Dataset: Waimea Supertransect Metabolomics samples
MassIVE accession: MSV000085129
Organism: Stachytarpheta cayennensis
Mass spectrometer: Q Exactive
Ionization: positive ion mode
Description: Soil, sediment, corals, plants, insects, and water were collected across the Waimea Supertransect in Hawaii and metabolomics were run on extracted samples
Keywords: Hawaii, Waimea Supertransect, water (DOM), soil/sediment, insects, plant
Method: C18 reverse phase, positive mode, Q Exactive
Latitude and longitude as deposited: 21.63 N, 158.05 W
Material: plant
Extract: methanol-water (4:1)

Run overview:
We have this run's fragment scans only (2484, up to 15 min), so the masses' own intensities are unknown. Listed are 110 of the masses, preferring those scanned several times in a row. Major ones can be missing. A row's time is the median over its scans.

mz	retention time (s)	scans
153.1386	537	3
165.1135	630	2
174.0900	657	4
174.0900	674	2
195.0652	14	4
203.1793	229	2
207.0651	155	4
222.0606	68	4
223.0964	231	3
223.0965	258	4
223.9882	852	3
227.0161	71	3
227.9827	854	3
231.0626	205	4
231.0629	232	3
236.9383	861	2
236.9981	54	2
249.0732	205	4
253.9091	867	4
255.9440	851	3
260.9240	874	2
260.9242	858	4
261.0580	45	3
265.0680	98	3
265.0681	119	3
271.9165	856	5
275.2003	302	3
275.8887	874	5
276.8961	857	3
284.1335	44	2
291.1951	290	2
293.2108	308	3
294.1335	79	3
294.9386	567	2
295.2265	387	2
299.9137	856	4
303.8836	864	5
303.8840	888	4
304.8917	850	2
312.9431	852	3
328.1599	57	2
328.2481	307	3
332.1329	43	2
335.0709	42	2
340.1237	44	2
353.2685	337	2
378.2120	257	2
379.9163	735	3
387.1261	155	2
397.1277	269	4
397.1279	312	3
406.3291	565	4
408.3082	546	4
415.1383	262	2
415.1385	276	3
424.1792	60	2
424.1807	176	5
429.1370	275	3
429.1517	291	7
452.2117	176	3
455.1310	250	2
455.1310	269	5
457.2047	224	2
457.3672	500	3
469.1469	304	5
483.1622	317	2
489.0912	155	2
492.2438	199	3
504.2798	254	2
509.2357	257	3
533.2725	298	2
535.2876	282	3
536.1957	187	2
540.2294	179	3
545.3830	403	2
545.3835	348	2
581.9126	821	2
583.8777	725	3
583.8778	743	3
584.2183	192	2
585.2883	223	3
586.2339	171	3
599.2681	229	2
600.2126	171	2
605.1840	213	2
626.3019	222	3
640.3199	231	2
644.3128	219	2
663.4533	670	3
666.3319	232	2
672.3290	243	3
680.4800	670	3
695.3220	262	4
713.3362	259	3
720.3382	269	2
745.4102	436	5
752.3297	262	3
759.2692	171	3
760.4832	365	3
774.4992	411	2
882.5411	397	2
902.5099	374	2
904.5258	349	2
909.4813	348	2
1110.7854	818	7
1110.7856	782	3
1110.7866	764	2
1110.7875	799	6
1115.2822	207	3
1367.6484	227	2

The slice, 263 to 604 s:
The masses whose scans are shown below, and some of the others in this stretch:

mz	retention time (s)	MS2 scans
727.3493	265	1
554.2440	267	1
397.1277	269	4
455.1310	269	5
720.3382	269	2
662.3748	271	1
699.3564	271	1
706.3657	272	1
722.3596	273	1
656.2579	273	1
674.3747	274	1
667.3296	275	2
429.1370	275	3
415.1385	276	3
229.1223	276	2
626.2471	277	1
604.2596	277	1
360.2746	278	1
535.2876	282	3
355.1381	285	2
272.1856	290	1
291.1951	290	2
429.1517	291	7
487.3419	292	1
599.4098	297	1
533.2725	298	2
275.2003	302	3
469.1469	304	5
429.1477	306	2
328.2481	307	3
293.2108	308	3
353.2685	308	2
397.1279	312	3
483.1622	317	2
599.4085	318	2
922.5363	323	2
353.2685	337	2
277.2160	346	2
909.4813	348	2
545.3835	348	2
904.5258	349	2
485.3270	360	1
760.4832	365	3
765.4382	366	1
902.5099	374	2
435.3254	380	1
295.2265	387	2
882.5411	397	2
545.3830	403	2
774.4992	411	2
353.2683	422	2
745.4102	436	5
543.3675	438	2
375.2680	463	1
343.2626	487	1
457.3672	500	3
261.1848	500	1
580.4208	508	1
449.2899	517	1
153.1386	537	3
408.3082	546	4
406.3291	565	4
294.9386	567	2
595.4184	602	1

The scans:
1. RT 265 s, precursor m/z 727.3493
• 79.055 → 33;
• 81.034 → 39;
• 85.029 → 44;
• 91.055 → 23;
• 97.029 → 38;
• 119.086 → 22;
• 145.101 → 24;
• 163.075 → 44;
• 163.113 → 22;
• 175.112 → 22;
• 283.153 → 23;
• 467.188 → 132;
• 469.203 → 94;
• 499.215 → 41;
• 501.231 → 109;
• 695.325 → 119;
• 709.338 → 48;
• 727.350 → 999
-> Best formula C41H47FN4O7 as [M+H]+; not identified further.

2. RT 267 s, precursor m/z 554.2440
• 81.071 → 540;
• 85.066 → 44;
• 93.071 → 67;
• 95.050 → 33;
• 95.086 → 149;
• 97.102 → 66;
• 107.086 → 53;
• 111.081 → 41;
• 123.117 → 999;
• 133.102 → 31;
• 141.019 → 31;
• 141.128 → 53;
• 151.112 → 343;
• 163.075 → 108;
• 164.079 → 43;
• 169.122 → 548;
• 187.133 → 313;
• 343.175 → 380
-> Level 4: C23H36O14 | [M+NH4]+.

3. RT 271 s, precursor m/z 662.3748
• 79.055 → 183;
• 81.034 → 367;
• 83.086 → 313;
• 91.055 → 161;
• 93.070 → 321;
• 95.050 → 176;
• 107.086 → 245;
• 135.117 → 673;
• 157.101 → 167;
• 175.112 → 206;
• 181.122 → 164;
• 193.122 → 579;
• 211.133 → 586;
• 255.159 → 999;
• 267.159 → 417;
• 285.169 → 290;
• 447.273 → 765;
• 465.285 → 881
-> Assigned product ions: 465.285 C26H41O7+, 255.159 C14H23O4+. Likely formula C32H52O13 ([M+NH4]+, ion C32H56NO13+).

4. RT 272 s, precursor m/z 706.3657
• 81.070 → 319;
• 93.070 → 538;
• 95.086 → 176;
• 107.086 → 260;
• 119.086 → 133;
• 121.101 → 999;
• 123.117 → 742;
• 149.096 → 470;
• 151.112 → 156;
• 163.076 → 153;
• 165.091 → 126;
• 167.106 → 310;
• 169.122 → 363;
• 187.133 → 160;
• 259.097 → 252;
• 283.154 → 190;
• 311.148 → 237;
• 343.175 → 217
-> Low-mass fragments fit 149.096 C10H13O+, 123.117 C9H15+, 121.101 C9H13+, 93.070 C7H9+, 81.070 C6H9+. Candidate ion formulas, none certain: C33H56NO15+ 0.27. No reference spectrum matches.

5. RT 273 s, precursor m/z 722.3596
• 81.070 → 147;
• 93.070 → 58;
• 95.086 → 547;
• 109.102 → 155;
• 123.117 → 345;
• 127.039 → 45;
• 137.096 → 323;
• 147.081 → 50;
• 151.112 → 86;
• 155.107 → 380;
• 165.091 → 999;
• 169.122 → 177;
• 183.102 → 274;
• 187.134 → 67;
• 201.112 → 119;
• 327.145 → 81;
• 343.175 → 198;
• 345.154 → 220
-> Candidate ion formulas, none certain: C33H56NO16+ 0.83. Top candidate: [M+NH4]+ of C33H52O16. Under C33H56NO16+: fragments: 165.091 C10H13O2+, 95.086 C7H11+. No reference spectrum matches.

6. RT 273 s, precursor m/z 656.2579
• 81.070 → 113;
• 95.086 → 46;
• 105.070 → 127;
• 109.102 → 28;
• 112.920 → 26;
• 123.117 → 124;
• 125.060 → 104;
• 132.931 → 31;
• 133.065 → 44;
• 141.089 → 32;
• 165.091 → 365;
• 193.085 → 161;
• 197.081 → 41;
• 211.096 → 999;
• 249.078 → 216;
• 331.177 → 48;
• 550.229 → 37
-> Low-mass fragments fit 125.060 C7H9O2+, 123.117 C9H15+, 105.070 C8H9+, 81.070 C6H9+. Candidate ion formulas, none certain: C34H39N3NaO9+ 0.28. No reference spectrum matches.

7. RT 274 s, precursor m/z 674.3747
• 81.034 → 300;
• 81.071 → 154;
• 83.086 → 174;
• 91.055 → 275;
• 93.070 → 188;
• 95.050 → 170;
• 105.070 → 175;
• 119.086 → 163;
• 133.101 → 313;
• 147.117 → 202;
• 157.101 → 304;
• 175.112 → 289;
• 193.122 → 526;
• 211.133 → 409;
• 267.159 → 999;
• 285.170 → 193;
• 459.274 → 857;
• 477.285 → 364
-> Fragments: 267.159 C15H23O4+, 211.133 C12H19O3+, 193.122 C12H17O2+. Likely formula C33H52O13 ([M+NH4]+, ion C33H56NO13+).

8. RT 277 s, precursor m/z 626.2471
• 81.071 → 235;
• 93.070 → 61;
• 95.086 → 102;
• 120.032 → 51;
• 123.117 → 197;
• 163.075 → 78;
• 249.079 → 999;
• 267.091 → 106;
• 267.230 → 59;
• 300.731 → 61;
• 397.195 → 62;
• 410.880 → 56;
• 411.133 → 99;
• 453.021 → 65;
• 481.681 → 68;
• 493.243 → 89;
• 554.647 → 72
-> Low-mass fragments fit 123.117 C9H15+, 95.086 C7H11+, 93.070 C7H9+. Candidate ion formulas, none certain: C33H37N3NaO8+ 0.29. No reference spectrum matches.

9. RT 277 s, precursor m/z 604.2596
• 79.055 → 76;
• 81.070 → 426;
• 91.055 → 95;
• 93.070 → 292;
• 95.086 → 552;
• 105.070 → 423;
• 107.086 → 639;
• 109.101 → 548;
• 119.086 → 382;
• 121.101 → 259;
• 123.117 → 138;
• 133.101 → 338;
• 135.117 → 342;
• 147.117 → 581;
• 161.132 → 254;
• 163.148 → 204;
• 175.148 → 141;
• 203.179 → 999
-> Likely formula C27H38O14 ([M+NH4]+, ion C27H42NO14+).

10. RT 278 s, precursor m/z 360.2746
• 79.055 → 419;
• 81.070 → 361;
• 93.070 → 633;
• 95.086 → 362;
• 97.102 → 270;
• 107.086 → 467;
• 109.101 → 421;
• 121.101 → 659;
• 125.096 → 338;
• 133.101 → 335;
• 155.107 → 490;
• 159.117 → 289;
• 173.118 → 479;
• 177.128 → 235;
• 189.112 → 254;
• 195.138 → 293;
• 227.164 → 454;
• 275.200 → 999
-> Assigned ions: 275.200 C18H27O2+, 155.107 C9H15O2+, 121.101 C9H13+, 93.070 C7H9+. Likely formula C19H34O5 ([M+NH4]+, ion C19H38NO5+). Class: Fatty Acyls.

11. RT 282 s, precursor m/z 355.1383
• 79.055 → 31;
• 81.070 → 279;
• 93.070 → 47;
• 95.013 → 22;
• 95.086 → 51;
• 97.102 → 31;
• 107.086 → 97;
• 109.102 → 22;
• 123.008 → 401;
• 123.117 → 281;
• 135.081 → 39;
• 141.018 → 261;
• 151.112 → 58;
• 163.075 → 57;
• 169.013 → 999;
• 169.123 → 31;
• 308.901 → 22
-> Ion C17H23O8+; neutral C17H22O8, RDBE 7; structure open.

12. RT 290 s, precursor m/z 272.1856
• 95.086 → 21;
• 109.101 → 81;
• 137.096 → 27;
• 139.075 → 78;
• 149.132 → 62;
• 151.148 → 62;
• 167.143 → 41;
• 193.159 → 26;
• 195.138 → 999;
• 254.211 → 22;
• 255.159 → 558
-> Assigned ions: 255.159 C14H23O4+, 195.138 C12H19O2+, 151.148 C11H19+, 149.132 C11H17+, 139.075 C8H11O2+, 109.101 C8H13+. The ion is C14H26NO4+.

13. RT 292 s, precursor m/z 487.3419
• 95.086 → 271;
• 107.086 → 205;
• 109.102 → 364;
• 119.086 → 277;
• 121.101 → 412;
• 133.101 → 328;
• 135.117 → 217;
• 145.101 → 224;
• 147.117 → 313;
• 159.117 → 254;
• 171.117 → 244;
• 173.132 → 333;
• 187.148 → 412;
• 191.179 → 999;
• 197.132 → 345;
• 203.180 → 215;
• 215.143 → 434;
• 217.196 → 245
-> Fragment formulas: 215.143 C15H19O+, 197.132 C15H17+, 191.179 C14H23+, 187.148 C14H19+, 121.101 C9H13+, 109.102 C8H13+. Likely formula C30H46O5 ([M+H]+, ion C30H47O5+).

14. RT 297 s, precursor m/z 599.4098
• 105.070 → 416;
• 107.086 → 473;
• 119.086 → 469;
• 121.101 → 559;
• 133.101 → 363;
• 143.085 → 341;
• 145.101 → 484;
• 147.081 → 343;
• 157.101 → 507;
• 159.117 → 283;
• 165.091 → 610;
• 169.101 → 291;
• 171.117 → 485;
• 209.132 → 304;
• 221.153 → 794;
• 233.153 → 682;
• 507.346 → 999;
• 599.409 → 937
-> The ion is C40H55O4+. Class: Prenol lipids.

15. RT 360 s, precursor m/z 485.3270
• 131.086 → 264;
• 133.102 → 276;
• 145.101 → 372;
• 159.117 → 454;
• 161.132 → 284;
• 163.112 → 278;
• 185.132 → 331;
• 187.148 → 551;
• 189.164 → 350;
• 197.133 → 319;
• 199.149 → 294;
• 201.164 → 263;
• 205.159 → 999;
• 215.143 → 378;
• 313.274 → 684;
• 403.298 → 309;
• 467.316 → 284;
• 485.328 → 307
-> Level 3: related to the [M+H-H2O]+ ion of Asiatic Acid, CC1CCC2(C(=O)O)CCC3(C)C(=CCC4C5(C)CC(O)C(O)C(C)(CO)C5CCC43C)C2C1C, with +O -H2 (+13.9793 Da). Ion formula C30H45O5+. The link is tentative.

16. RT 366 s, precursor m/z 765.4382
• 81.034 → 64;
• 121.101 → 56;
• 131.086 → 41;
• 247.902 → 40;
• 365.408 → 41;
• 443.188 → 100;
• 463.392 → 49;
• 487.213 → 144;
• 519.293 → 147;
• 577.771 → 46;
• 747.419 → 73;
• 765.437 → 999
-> Best ion formula, uncertain: C39H66NaO13+. This scan alone may not settle the call.
Structure candidates for C39H66O13 [M+Na]+, most likely first:
- CCC1(C2OC(C3OC(CO)(OCC(=O)O)C(C)CC3C)CC2C)CCC(C2(C)CCC3(CC(OC)C(C)C(C(C)C(OC)C(C)C(=O)O)O3)O2)O1, p=0.10
- CCC(O)C1(C)CC(COC(C)=O)C(O)(C2CC(C)C(C3(C)CCC(C4CCC5(O4)OC(C(C)C(OC)C(C)C(=O)O)C(C)C(OC)C5C)O3)O2)O1 (in silico), p=0.04
- other, p=0.86

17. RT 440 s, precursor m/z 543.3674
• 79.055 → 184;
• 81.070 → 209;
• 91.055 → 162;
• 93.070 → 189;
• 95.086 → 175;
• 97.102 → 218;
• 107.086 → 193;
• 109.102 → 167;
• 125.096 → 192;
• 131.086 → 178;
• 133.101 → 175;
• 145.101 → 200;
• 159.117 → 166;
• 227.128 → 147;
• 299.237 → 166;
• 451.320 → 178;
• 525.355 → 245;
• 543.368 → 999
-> The ion is C33H51O6+.

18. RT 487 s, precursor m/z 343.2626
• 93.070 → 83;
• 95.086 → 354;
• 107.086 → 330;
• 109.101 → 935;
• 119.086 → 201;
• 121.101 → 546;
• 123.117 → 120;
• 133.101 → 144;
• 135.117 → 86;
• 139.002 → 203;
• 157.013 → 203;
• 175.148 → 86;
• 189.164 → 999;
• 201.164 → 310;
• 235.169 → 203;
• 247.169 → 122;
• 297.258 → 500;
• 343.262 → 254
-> The ion is C23H35O2+. Class: Prenol lipids.

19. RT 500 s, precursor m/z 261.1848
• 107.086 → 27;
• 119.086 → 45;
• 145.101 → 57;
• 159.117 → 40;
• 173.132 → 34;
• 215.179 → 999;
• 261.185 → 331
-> The ion is C17H25O2+.

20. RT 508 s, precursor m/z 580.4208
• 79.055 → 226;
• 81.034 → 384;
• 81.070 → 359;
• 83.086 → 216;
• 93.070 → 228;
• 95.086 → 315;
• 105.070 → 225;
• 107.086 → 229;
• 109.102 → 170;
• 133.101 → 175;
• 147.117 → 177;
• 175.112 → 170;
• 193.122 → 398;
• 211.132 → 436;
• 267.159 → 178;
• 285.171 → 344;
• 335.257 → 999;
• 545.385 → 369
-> Likely formula C33H54O7 ([M+NH4]+, ion C33H58NO7+).

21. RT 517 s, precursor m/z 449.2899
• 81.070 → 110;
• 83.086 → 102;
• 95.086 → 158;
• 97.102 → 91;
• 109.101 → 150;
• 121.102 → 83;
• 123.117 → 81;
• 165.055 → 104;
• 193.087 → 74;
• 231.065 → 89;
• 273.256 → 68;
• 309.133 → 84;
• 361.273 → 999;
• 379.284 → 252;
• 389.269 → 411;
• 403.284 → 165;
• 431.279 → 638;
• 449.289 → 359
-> The ion is C26H41O6+.

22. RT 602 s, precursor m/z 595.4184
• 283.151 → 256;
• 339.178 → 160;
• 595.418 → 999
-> Assigned product ions: 339.178 C16H28NaO6+, 283.151 C13H24NaO5+. Likely formula C32H60O8 ([M+Na]+, ion C32H60NaO8+).

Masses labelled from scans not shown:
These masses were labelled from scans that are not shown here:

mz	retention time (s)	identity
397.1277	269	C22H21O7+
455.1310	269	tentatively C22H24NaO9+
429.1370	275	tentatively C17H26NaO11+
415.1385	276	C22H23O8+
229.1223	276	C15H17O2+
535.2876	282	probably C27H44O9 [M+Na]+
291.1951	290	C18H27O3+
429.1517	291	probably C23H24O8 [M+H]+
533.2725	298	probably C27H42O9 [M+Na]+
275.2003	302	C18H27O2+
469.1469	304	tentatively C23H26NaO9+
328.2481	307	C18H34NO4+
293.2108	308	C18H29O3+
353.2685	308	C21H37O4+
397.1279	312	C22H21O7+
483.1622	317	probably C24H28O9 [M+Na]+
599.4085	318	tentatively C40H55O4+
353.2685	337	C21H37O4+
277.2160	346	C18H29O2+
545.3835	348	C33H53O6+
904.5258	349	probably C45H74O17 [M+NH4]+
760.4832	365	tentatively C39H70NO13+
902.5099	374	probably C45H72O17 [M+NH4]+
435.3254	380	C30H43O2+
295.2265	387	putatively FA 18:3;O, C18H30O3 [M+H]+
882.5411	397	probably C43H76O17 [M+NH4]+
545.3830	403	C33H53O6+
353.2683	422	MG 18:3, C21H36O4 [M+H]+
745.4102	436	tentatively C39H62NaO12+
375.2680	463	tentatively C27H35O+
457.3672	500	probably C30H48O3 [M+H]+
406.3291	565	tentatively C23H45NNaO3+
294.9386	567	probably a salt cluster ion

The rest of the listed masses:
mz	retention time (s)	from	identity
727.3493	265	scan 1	probably C41H47FN4O7 [M+H]+
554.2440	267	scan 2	probably C23H36O14 [M+NH4]+
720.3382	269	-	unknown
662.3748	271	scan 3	probably C32H52O13 [M+NH4]+
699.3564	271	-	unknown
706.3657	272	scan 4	unknown
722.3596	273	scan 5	unknown
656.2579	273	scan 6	unknown
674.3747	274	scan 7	probably C33H52O13 [M+NH4]+
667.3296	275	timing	probably [M+Na]+ of the molecule that gives 662.3748 (C32H52O13)
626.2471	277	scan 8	unknown
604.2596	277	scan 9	probably C27H38O14 [M+NH4]+
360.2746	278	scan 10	probably C19H34O5 [M+NH4]+
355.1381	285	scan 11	C17H23O8+
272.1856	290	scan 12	C14H26NO4+
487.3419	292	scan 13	probably C30H46O5 [M+H]+
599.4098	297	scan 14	C40H55O4+
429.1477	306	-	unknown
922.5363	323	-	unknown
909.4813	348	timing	probably [M+Na]+ of the molecule that gives 904.5258 (C45H74O17)
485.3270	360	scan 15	C30H45O5+
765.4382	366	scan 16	tentatively C39H66NaO13+
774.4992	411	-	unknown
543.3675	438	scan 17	C33H51O6+
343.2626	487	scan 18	C23H35O2+
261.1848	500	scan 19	C17H25O2+
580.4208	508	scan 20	probably C33H54O7 [M+NH4]+
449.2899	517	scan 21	C26H41O6+
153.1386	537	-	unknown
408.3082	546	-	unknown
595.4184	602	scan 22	probably C32H60O8 [M+Na]+

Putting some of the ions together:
- At 271 s, 2 masses probably come from one molecule, C32H52O13: 662.3748 [M+NH4]+ and 667.3296 [M+Na]+.
- At 349 s, 2 masses probably come from one molecule, C45H74O17: 904.5258 [M+NH4]+ and 909.4813 [M+Na]+.